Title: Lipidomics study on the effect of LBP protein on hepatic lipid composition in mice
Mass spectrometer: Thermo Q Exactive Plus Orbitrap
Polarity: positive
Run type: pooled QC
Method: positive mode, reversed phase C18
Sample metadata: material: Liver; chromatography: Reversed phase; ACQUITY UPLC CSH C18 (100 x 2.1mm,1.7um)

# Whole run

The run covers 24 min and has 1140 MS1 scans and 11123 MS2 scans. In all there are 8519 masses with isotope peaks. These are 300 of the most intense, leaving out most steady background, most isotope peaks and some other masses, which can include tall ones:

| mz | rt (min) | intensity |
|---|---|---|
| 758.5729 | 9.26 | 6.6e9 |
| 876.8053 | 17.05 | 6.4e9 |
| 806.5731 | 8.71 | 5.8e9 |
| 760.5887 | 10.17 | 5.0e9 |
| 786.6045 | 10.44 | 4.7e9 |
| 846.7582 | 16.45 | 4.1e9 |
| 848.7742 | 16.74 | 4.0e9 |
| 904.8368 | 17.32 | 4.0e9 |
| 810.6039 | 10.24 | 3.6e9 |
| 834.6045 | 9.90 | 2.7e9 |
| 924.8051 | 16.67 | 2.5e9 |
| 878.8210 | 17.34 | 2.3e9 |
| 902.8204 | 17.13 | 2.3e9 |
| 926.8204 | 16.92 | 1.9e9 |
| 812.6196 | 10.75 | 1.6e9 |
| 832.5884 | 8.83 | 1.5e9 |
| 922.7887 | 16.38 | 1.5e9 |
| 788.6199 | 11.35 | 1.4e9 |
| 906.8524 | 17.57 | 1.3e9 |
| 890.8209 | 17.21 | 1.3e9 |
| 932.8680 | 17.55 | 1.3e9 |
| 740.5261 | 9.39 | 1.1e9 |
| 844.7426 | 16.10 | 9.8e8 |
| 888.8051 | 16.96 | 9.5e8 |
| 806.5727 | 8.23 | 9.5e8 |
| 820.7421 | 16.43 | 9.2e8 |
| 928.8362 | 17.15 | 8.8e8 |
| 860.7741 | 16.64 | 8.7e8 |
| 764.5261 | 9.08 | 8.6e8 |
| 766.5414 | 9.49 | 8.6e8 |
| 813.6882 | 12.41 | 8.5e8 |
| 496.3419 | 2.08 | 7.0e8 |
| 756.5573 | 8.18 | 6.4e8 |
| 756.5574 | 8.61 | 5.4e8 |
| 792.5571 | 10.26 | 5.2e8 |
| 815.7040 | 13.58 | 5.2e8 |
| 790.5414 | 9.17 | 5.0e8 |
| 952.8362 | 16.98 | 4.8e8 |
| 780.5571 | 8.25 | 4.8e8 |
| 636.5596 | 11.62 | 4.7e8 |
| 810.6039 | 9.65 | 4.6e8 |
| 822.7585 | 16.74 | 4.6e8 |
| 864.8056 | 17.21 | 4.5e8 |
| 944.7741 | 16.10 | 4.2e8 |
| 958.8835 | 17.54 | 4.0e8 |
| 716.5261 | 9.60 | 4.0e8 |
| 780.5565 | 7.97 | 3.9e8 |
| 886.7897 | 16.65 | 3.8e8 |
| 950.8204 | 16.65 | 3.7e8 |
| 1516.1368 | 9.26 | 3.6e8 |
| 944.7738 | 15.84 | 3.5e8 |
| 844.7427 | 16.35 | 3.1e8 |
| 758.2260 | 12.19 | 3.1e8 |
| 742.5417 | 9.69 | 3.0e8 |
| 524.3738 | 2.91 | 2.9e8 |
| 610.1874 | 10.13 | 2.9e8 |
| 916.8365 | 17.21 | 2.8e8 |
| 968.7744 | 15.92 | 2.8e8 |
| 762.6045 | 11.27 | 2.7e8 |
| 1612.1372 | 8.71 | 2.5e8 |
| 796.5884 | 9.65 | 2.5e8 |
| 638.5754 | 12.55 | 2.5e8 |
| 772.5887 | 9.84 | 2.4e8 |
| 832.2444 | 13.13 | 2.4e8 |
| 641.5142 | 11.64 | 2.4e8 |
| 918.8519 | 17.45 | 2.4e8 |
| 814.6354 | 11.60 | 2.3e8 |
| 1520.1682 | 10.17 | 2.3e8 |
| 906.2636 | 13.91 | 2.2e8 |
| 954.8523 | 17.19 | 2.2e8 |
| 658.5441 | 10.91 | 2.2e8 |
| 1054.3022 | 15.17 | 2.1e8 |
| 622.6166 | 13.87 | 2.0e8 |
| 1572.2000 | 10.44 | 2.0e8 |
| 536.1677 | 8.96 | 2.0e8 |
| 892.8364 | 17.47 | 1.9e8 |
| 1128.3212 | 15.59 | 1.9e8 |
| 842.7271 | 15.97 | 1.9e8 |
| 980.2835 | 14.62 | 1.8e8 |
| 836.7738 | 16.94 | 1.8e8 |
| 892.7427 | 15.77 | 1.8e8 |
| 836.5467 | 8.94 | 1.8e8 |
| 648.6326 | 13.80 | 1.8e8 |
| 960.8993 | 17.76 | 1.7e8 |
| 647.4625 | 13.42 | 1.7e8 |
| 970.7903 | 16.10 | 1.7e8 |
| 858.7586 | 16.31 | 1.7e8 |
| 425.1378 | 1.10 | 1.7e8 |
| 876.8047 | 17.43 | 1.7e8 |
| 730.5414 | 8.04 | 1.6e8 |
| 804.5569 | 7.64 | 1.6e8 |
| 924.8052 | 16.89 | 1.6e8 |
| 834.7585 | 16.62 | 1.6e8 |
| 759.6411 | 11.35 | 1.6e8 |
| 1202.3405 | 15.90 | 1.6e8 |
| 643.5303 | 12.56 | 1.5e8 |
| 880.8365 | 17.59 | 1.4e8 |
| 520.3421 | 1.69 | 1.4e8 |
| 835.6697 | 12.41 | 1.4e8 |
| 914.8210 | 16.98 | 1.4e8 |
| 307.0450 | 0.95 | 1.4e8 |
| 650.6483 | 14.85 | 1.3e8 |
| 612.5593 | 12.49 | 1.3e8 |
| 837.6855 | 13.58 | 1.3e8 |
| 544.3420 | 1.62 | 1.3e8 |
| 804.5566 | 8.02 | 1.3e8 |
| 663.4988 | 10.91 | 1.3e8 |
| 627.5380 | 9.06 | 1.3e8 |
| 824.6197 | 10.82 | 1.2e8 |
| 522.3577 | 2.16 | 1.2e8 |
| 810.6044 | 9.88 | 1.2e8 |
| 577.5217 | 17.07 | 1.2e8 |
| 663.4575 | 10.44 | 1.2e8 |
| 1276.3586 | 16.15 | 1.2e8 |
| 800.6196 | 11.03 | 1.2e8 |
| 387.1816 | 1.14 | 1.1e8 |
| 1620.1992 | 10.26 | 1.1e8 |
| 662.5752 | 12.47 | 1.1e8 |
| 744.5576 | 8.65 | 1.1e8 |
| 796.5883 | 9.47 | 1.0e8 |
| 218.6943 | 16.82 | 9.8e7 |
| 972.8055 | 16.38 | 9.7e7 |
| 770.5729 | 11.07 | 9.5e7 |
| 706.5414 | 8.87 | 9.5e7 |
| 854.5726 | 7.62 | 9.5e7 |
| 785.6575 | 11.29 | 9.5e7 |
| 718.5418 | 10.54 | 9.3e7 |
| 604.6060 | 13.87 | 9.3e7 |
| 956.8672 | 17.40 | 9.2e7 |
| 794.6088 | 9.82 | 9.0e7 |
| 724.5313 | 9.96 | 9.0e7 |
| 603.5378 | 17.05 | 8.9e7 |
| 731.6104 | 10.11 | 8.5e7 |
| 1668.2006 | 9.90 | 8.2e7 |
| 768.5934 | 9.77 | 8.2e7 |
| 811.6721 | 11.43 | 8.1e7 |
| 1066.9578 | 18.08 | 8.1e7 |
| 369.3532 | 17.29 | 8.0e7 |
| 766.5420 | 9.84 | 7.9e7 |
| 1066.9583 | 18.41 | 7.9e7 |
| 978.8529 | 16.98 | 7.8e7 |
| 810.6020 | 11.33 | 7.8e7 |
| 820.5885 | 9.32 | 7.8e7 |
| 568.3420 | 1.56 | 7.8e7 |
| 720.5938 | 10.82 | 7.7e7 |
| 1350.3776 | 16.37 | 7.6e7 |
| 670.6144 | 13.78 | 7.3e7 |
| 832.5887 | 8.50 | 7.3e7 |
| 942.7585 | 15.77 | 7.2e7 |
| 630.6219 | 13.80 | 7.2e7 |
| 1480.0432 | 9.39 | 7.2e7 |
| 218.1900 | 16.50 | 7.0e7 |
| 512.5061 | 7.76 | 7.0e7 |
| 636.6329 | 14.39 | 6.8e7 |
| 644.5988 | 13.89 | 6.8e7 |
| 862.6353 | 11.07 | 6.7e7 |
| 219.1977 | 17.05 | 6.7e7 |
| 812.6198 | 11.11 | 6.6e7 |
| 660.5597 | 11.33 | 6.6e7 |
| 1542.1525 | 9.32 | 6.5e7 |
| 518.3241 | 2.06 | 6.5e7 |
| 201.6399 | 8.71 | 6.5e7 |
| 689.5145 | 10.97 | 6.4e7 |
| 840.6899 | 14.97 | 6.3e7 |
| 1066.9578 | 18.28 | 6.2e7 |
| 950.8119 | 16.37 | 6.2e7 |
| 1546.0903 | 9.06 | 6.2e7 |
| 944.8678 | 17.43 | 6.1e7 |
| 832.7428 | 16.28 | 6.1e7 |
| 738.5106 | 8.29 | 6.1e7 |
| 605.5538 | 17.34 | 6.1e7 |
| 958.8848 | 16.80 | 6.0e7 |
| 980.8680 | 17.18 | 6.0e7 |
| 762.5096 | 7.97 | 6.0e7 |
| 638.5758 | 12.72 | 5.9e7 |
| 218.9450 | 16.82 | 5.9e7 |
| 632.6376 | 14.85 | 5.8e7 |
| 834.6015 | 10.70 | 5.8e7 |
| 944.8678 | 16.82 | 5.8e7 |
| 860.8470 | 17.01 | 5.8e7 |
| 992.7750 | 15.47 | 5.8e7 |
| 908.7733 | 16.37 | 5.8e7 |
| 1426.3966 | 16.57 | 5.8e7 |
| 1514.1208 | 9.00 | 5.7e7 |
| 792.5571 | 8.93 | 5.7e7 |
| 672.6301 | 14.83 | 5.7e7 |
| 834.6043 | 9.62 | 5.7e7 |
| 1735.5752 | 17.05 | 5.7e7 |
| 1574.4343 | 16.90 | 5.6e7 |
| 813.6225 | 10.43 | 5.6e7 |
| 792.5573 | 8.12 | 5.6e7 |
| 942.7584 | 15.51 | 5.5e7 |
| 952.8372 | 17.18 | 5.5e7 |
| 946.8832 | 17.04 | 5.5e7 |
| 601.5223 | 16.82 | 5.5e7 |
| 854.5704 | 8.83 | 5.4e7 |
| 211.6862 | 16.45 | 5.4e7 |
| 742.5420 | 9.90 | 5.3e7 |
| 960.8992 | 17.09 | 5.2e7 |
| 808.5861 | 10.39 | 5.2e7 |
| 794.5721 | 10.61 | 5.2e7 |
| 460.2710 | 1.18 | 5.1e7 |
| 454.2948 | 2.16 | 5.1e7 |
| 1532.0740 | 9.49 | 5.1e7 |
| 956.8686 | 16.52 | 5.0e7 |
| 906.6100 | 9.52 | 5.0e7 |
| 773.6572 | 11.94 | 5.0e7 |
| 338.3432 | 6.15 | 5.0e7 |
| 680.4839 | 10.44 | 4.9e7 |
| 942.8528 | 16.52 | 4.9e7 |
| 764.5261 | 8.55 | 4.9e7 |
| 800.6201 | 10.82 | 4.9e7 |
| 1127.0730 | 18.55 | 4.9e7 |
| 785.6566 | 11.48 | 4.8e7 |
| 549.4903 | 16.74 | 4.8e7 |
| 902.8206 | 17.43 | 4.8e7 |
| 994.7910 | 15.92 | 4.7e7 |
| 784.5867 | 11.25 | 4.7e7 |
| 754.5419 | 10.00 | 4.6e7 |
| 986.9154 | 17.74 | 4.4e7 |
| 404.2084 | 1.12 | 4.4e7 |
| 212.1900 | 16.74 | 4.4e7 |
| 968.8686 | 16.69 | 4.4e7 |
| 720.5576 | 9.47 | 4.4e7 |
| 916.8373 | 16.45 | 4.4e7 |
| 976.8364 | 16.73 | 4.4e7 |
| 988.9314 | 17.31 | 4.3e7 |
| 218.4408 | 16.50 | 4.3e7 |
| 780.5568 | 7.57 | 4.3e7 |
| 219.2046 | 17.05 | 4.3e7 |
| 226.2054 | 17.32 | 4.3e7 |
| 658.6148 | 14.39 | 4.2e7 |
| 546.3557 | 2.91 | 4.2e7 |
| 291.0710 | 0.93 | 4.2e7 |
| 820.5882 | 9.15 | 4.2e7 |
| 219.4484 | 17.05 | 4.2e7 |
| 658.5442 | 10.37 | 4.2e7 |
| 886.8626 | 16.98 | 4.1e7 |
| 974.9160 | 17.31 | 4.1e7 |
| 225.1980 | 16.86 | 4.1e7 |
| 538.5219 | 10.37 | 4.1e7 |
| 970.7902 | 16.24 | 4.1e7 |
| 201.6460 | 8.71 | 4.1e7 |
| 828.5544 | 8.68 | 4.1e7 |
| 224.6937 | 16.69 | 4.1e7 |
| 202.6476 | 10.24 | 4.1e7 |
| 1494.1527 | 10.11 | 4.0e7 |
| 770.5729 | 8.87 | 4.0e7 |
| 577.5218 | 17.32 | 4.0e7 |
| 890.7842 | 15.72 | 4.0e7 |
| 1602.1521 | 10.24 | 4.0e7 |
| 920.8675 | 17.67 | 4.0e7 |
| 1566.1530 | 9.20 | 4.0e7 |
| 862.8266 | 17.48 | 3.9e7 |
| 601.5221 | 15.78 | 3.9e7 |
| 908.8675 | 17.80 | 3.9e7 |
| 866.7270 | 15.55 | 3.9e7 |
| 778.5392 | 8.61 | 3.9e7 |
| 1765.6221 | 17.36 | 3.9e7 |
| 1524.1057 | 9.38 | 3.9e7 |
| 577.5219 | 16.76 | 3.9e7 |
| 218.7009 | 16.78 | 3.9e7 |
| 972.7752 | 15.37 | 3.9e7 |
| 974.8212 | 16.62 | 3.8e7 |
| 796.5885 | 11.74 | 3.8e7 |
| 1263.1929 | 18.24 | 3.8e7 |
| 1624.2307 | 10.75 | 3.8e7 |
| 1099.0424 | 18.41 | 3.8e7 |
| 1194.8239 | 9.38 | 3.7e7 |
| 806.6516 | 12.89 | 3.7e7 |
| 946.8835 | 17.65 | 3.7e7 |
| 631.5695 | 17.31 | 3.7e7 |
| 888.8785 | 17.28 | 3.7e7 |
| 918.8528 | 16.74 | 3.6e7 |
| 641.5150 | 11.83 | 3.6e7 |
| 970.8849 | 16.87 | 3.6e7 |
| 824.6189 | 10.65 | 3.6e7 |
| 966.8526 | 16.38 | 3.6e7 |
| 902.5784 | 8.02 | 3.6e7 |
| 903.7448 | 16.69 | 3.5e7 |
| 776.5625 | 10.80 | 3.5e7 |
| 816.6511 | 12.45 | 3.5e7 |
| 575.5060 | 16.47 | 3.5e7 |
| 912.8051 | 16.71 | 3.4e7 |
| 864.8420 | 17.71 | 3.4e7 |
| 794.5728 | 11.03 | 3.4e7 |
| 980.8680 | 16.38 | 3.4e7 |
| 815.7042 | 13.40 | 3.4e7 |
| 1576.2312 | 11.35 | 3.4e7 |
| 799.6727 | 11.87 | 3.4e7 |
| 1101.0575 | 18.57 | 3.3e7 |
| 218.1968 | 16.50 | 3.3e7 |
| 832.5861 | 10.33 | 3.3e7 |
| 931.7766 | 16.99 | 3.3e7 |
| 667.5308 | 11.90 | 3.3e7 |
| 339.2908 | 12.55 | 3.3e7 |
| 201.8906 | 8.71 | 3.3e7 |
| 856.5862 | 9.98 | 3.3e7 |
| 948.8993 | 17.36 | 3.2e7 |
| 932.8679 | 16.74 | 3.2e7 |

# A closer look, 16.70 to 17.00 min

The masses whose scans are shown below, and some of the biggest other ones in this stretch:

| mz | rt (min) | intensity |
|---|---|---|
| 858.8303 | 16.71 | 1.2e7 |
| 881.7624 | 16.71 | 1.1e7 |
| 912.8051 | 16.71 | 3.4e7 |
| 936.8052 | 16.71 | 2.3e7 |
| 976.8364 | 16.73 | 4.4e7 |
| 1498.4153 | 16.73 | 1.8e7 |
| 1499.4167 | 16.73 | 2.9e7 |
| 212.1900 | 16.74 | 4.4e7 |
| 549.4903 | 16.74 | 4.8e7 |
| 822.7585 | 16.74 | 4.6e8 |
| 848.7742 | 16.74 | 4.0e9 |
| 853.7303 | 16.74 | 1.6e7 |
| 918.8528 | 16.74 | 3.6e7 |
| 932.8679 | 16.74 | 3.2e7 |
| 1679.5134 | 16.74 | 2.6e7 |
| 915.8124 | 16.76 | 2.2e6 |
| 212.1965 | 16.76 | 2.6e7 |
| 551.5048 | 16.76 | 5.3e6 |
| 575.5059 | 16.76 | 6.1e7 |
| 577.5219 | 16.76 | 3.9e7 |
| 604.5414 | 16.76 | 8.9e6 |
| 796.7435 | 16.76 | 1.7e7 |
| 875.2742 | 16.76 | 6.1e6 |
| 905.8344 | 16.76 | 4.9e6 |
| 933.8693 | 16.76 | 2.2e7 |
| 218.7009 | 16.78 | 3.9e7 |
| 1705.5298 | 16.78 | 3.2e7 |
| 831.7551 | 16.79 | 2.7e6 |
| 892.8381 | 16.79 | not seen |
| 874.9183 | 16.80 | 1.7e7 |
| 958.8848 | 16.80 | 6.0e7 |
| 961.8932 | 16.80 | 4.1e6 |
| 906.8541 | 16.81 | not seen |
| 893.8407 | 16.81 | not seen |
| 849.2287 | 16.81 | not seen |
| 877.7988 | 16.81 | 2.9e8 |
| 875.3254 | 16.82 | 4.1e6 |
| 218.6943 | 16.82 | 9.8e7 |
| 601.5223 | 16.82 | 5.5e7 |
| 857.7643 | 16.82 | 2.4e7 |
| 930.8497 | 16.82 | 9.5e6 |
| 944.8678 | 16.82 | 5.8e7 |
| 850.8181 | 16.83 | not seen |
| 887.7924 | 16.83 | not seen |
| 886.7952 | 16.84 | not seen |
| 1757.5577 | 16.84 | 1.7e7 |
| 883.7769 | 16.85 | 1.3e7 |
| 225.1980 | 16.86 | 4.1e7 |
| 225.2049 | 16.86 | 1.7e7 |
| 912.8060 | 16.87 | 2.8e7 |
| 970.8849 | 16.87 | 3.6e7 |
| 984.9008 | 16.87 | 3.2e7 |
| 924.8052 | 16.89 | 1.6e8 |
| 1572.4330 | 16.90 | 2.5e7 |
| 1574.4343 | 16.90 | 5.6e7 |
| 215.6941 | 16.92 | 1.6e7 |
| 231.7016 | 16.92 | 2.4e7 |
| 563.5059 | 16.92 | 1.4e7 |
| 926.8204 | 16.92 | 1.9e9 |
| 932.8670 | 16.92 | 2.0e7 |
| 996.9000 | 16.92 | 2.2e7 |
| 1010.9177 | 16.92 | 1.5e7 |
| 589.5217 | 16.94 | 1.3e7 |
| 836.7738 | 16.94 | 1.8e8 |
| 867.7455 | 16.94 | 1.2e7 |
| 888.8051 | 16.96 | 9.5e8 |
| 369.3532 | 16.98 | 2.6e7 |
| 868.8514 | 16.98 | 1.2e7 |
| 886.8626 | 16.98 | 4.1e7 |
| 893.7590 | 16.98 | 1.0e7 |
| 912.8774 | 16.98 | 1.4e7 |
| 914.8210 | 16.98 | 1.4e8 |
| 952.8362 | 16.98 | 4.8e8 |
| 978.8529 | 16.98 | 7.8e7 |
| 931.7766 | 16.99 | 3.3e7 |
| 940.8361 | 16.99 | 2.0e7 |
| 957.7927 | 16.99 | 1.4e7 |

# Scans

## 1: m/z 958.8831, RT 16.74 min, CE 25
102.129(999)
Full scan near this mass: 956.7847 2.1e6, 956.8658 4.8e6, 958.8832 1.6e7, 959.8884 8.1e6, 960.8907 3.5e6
Tentative composition C61H116NO6+.

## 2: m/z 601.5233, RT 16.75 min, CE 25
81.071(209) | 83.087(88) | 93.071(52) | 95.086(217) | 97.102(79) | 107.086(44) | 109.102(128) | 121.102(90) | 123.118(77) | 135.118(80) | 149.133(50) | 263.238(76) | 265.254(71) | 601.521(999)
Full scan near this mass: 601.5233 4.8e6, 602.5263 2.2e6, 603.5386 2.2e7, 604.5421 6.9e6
Likely formula C39H70O5 ([M+H-H2O]+, ion C39H69O4+). Class: Glycerolipids.
Peaks: m/z 601.521 C39H69O4+ precursor; m/z 149.133 C11H17+; m/z 135.118 C10H15+; m/z 123.118 C9H15+; m/z 121.102 C9H13+; m/z 109.102 C8H13+; m/z 107.086 C8H11+; m/z 97.102 C7H13+; m/z 95.086 C7H11+; m/z 93.071 C7H9+; m/z 83.087 C6H11+; m/z 81.071 C6H9+

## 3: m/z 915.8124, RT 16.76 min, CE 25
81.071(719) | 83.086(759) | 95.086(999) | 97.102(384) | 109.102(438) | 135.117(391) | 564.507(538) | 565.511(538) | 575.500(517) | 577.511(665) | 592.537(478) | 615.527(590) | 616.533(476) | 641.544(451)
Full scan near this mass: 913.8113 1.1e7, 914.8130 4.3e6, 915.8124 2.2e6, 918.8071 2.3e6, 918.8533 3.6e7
Ion formula C57H107N2O6+; adduct and structure open. Another ion of the same compound would help confirm this.
Peaks: m/z 641.544 C41H71NO4+•; m/z 616.533 C39H70NO4+; m/z 615.527 C39H69NO4+•; m/z 592.537 C37H70NO4+; m/z 577.511 C36H67NO4+•; m/z 135.117 C10H15+; m/z 109.102 C8H13+; m/z 97.102 C7H13+; m/z 95.086 C7H11+; m/z 83.086 C6H11+; m/z 81.071 C6H9+

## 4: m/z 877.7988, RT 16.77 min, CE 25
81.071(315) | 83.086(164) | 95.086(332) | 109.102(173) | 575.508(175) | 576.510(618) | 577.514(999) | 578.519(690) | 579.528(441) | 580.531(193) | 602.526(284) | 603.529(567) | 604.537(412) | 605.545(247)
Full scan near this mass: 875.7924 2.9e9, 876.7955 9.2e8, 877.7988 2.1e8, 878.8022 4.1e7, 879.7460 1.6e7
Tentative composition C54H105N2O6+. Another ion of the same compound would help confirm this.
Peaks: m/z 605.545 C38H71NO4+•; m/z 604.537 C38H70NO4+; m/z 603.529 C38H69NO4+•; m/z 578.519 C36H68NO4+; m/z 577.514 C36H67NO4+•; m/z 575.508 C37H67O4+; m/z 109.102 C8H13+; m/z 95.086 C7H11+; m/z 83.086 C6H11+; m/z 81.071 C6H9+

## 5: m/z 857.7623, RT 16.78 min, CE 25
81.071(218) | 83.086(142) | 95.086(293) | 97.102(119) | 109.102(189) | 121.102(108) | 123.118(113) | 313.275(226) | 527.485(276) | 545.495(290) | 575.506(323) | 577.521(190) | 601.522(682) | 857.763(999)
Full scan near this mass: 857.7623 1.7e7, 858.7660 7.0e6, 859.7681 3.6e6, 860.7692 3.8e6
Likely formula C55H100O6 ([M+H]+, ion C55H101O6+). Class: Glycerolipids.
Peaks: m/z 857.763 C55H101O6+ precursor; m/z 601.522 C39H69O4+; m/z 545.495 C36H65O3+; m/z 527.485 C36H63O2+; m/z 123.118 C9H15+; m/z 121.102 C9H13+; m/z 109.102 C8H13+; m/z 97.102 C7H13+; m/z 95.086 C7H11+; m/z 83.086 C6H11+; m/z 81.071 C6H9+

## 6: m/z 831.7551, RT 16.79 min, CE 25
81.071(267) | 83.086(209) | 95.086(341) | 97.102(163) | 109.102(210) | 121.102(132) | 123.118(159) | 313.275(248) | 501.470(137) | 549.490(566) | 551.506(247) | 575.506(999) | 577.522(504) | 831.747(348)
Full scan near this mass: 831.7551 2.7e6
Low-mass fragments fit 123.118 C9H15+, 121.102 C9H13+, 109.102 C8H13+, 97.102 C7H13+, 95.086 C7H11+, 83.086 C6H11+, 81.071 C6H9+.

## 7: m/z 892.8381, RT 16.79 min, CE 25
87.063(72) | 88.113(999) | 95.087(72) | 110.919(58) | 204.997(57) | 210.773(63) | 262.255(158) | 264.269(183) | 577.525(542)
Tentative composition C56H110NO6+. Class: Glycerolipids.
Peaks: m/z 577.525 C37H69O4+; m/z 262.255 C18H32N+; m/z 95.087 C7H11+

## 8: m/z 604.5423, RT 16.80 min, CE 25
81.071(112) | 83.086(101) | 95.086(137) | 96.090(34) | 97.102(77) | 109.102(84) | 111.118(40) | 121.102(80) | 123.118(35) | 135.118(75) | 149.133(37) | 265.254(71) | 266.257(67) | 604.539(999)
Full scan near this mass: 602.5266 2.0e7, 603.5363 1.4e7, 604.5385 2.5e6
Low-mass fragments fit 149.133 C11H17+, 135.118 C10H15+, 123.118 C9H15+, 121.102 C9H13+, 111.118 C8H15+, 109.102 C8H13+, 97.102 C7H13+, 95.086 C7H11+, 83.086 C6H11+, 81.071 C6H9+.

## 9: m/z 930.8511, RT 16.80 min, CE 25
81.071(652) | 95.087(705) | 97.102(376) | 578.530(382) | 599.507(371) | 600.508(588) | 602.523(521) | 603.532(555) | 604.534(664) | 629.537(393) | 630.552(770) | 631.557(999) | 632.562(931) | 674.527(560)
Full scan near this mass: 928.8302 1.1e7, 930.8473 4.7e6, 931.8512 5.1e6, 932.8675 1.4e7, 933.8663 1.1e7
Ion formula C59H112NO6+; adduct and structure open. Class: Glycerolipids.
Peaks: m/z 631.557 C40H73NO4+•; m/z 630.552 C40H72NO4+; m/z 604.534 C38H70NO4+; m/z 97.102 C7H13+; m/z 95.087 C7H11+; m/z 81.071 C6H9+

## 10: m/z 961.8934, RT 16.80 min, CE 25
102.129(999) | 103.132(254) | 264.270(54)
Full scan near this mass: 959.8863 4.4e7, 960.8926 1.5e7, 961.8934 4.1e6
Tentative composition C60H117N2O6+. Another ion of the same compound would help confirm this.
Peaks: m/z 102.129 C6H16N+

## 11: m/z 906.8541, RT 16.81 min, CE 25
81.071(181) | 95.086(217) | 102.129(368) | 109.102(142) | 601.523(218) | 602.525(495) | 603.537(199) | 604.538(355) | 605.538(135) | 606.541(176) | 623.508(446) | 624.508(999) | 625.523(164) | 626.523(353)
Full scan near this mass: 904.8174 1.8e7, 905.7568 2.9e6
Tentative composition C57H112NO6+.

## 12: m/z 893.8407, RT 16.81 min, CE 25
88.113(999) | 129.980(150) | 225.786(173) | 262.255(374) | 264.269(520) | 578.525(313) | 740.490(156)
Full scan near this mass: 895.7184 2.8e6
Tentative composition C56H110NO6+. Class: Glycerolipids. The selected precursor is its M+1 isotope peak.

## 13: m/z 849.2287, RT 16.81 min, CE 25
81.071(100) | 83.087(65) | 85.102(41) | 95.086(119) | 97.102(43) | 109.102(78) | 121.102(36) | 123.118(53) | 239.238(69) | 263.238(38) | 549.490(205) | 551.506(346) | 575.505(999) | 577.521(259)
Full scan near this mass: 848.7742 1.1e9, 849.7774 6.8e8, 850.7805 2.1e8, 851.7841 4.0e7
Low-mass fragments fit 123.118 C9H15+, 109.102 C8H13+, 95.086 C7H11+, 83.087 C6H11+, 81.071 C6H9+.

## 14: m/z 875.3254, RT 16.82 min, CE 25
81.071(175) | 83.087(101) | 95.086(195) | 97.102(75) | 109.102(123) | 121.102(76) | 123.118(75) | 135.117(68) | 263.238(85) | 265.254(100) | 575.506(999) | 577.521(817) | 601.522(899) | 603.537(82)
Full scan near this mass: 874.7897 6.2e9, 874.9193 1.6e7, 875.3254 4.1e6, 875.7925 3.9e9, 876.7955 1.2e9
Low-mass fragments fit 135.117 C10H15+, 123.118 C9H15+, 121.102 C9H13+, 109.102 C8H13+, 97.102 C7H13+, 95.086 C7H11+, 83.087 C6H11+, 81.071 C6H9+. The spectrum may be mixed.

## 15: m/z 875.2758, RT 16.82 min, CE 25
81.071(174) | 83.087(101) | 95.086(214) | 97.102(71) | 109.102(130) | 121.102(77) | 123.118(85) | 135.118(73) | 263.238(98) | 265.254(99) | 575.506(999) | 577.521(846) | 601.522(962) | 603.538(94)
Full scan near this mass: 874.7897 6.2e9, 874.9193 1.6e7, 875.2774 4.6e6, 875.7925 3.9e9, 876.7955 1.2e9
Low-mass fragments fit 135.118 C10H15+, 123.118 C9H15+, 121.102 C9H13+, 109.102 C8H13+, 97.102 C7H13+, 95.086 C7H11+, 83.087 C6H11+, 81.071 C6H9+. The spectrum may be mixed.

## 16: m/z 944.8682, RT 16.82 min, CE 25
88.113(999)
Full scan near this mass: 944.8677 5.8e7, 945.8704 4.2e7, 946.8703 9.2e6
Ion formula C60H114NO6+; adduct and structure open. A better scan would help confirm this.

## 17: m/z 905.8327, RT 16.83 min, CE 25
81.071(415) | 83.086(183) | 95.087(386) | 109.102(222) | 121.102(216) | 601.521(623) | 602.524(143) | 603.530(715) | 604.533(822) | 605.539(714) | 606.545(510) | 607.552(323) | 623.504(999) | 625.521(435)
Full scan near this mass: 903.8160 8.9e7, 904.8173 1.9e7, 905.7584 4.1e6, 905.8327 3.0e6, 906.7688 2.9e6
Tentative composition C56H109N2O6+. Another ion of the same compound would help confirm this. The spectrum may be mixed.
Peaks: m/z 625.521 C36H69N2O6+; m/z 623.504 C36H67N2O6+; m/z 604.533 C38H70NO4+; m/z 603.530 C38H69NO4+•; m/z 601.521 C34H69N2O6+; m/z 121.102 C9H13+; m/z 109.102 C8H13+; m/z 95.087 C7H11+; m/z 83.086 C6H11+; m/z 81.071 C6H9+

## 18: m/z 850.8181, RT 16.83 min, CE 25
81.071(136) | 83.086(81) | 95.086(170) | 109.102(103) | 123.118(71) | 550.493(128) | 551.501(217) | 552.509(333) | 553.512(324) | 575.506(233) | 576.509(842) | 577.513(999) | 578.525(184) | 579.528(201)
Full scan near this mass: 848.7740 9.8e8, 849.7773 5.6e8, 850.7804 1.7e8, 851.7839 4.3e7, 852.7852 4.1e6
Low-mass fragments fit 123.118 C9H15+, 109.102 C8H13+, 95.086 C7H11+, 83.086 C6H11+, 81.071 C6H9+.

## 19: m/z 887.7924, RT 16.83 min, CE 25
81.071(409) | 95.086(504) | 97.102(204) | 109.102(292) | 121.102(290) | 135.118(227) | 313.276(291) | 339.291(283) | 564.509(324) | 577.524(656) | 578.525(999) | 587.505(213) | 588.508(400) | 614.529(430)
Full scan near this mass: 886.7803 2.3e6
Ion formula C56H104NO6+; adduct and structure open. Class: Glycerolipids. The selected precursor is its M+1 isotope peak.

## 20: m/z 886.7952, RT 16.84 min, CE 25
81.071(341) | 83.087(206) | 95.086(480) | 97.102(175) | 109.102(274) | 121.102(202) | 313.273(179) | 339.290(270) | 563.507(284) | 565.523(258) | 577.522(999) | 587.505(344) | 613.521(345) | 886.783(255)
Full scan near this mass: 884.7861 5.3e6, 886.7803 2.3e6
Likely formula C56H100O6 ([M+NH4]+, ion C56H104NO6+). Class: Glycerolipids.
Peaks: m/z 577.522 C37H69O4+; m/z 565.523 C36H69O4+; m/z 563.507 C36H67O4+; m/z 121.102 C9H13+; m/z 109.102 C8H13+; m/z 97.102 C7H13+; m/z 95.086 C7H11+; m/z 83.087 C6H11+; m/z 81.071 C6H9+

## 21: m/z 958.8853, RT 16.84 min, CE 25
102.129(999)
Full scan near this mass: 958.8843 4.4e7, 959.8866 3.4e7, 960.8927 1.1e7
Tentative composition C61H116NO6+. A better scan would help confirm this.

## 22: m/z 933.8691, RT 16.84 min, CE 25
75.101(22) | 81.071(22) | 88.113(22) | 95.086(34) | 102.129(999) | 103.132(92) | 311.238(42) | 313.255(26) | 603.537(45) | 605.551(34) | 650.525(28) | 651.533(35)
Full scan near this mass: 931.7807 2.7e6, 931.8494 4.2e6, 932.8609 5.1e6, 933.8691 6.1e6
Ion formula C59H114NO6+; adduct and structure open. Class: Glycerolipids. The selected precursor is its M+1 isotope peak.

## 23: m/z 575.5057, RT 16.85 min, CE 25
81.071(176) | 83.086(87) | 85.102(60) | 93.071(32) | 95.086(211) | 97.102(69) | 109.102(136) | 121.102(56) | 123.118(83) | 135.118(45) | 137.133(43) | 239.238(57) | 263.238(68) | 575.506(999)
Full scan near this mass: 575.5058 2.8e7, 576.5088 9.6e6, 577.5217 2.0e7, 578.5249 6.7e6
Likely formula C37H68O5 ([M+H-H2O]+, ion C37H67O4+). Class: Glycerolipids.
Peaks: m/z 575.506 C37H67O4+ precursor; m/z 137.133 C10H17+; m/z 135.118 C10H15+; m/z 123.118 C9H15+; m/z 121.102 C9H13+; m/z 109.102 C8H13+; m/z 97.102 C7H13+; m/z 95.086 C7H11+; m/z 93.071 C7H9+; m/z 85.102 C6H13+; m/z 83.086 C6H11+; m/z 81.071 C6H9+

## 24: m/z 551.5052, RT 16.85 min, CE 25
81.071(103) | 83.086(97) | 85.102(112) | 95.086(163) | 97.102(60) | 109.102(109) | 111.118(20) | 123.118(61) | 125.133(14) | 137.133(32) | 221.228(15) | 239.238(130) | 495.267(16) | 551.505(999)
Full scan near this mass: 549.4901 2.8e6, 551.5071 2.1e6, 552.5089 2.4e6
Low-mass fragments fit 137.133 C10H17+, 125.133 C9H17+, 123.118 C9H15+, 111.118 C8H15+, 109.102 C8H13+, 97.102 C7H13+, 95.086 C7H11+, 85.102 C6H13+, 83.086 C6H11+, 81.071 C6H9+.

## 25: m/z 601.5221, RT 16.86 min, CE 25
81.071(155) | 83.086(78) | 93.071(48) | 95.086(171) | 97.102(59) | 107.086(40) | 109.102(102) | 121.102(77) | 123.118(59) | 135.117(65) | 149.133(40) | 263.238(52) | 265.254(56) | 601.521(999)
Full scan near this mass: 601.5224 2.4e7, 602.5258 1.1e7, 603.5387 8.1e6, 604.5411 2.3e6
Likely formula C39H70O5 ([M+H-H2O]+, ion C39H69O4+). Class: Glycerolipids.
Peaks: m/z 601.521 C39H69O4+ precursor; m/z 149.133 C11H17+; m/z 135.117 C10H15+; m/z 123.118 C9H15+; m/z 121.102 C9H13+; m/z 109.102 C8H13+; m/z 107.086 C8H11+; m/z 97.102 C7H13+; m/z 95.086 C7H11+; m/z 93.071 C7H9+; m/z 83.086 C6H11+; m/z 81.071 C6H9+

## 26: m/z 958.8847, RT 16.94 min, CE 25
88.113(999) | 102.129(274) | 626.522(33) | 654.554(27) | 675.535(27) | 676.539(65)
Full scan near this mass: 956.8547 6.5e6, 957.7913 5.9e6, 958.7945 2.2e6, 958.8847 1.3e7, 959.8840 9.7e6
Tentative composition C61H116NO6+. A better scan would help confirm this.

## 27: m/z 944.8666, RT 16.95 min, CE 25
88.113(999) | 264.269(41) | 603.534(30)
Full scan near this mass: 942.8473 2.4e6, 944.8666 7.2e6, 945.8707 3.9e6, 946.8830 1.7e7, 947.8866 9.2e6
Tentative composition C60H114NO6+. Class: Glycerolipids.

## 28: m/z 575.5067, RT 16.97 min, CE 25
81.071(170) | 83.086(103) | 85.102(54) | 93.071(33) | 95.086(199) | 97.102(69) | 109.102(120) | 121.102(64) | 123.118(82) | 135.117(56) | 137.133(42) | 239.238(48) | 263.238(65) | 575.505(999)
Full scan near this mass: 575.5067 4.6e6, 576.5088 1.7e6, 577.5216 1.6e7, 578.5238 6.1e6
Ion formula C37H67O4+; adduct and structure open. Class: Glycerolipids.
Peaks: m/z 575.505 C37H67O4+ precursor; m/z 263.238 C18H31O+; m/z 239.238 C16H31O+; m/z 137.133 C10H17+; m/z 135.117 C10H15+; m/z 123.118 C9H15+; m/z 121.102 C9H13+; m/z 109.102 C8H13+; m/z 97.102 C7H13+; m/z 95.086 C7H11+; m/z 93.071 C7H9+; m/z 85.102 C6H13+; m/z 83.086 C6H11+; m/z 81.071 C6H9+

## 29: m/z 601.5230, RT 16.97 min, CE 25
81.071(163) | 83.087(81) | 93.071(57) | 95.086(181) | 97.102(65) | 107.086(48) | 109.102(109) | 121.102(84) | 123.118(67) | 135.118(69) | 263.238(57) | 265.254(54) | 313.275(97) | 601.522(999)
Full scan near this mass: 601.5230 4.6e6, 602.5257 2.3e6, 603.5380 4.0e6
Likely formula C39H70O5 ([M+H-H2O]+, ion C39H69O4+). Class: Glycerolipids.
Peaks: m/z 601.522 C39H69O4+ precursor; m/z 265.254 C18H33O+; m/z 263.238 C18H31O+; m/z 135.118 C10H15+; m/z 123.118 C9H15+; m/z 121.102 C9H13+; m/z 109.102 C8H13+; m/z 107.086 C8H11+; m/z 97.102 C7H13+; m/z 95.086 C7H11+; m/z 93.071 C7H9+; m/z 83.087 C6H11+; m/z 81.071 C6H9+

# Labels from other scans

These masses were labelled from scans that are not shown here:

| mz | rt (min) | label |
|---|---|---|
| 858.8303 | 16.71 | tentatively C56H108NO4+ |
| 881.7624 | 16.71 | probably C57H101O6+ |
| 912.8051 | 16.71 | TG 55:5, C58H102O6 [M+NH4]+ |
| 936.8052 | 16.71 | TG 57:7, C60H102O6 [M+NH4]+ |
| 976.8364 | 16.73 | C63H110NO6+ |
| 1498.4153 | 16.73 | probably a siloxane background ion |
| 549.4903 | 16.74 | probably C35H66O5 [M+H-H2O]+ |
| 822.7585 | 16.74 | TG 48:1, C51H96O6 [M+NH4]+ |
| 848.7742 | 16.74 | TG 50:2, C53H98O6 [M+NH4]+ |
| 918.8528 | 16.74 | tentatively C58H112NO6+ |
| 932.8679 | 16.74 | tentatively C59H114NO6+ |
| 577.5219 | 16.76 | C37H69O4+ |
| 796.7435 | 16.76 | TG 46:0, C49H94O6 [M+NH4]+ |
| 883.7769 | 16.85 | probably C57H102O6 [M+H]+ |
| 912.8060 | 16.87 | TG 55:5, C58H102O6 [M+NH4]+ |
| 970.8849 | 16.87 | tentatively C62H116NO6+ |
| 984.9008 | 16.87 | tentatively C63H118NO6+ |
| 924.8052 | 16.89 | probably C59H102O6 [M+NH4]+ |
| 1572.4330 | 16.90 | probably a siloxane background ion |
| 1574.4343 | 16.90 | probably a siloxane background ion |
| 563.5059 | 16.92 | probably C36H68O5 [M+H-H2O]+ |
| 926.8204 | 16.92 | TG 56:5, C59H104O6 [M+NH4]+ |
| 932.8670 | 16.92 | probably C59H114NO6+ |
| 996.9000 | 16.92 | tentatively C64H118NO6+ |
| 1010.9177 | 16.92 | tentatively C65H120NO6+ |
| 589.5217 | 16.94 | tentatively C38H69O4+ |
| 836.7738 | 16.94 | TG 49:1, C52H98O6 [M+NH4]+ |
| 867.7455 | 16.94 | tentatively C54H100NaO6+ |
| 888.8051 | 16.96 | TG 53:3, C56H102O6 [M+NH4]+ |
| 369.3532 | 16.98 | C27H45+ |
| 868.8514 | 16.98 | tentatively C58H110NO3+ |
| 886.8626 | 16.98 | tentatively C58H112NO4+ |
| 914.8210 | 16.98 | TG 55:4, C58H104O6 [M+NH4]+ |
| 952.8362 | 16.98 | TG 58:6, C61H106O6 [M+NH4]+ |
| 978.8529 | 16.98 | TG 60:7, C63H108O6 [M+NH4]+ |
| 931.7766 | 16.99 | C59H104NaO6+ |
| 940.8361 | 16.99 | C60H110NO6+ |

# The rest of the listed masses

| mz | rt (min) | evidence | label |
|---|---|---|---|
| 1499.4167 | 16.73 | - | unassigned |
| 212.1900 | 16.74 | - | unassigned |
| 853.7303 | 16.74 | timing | probably [M+Na]+ of the molecule that gives 848.7742 (TG 50:2) |
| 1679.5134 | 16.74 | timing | probably [2M+NH4]+ of the molecule that gives 848.7742 (TG 50:2) |
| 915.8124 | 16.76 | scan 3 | probably C57H107N2O6+ |
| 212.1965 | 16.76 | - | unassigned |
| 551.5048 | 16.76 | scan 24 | unassigned |
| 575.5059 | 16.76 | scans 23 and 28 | probably C37H68O5 [M+H-H2O]+ |
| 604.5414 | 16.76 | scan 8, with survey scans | probably an isotope peak of 603.5373 |
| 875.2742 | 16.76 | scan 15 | unassigned |
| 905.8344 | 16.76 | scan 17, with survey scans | probably an isotope peak of 904.8336, and not the ion that its scan alone suggests |
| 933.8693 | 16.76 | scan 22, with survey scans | probably an isotope peak of 932.8679 |
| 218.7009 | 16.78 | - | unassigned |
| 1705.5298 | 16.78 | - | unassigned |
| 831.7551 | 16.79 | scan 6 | unassigned |
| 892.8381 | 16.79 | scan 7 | tentatively C56H110NO6+ (not in the survey scan, so doubtful) |
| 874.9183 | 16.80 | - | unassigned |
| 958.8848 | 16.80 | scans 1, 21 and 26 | tentatively C61H116NO6+ |
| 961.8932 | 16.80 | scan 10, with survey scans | probably an isotope peak of 958.8848, and not the ion that its scan alone suggests |
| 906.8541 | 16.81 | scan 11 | tentatively C57H112NO6+ (not in the survey scan, so doubtful) |
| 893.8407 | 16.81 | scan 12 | perhaps an isotope peak of C56H110NO6+ (not in the survey scan, so doubtful) |
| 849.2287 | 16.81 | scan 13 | unassigned |
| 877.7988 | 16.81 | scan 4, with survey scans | probably an isotope peak of 874.7896, and not the ion that its scan alone suggests |
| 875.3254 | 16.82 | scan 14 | unassigned |
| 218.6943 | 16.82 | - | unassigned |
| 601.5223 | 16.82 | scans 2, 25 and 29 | probably C39H70O5 [M+H-H2O]+ |
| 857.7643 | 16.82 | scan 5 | probably C55H100O6 [M+H]+ |
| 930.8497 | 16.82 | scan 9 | C59H112NO6+ |
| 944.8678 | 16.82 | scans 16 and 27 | probably C60H114NO6+ |
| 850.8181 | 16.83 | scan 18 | unassigned |
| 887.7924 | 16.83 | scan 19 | perhaps an isotope peak of C56H104NO6+ (not in the survey scan, so doubtful) |
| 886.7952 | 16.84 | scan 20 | probably C56H100O6 [M+NH4]+ (not in the survey scan, so doubtful) |
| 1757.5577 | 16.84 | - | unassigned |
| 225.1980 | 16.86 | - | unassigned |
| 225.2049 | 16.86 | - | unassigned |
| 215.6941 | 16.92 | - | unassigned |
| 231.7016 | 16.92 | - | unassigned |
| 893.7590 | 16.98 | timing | probably [M+Na]+ of the molecule that gives 888.8051 (TG 53:3) |
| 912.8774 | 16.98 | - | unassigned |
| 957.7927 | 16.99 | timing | probably [M+Na]+ of the molecule that gives 952.8362 (TG 58:6) |

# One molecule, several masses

- At 16.74 min, 3 masses probably come from one molecule, TG 50:2 (C53H98O6): 848.7742 [M+NH4]+, 853.7303 [M+Na]+ and 1679.5134 [2M+NH4]+.
- At 16.96 min, 2 masses probably come from one molecule, TG 53:3 (C56H102O6): 888.8051 [M+NH4]+ and 893.7590 [M+Na]+.
- At 16.98 min, 2 masses probably come from one molecule, TG 58:6 (C61H106O6): 952.8362 [M+NH4]+ and 957.7927 [M+Na]+.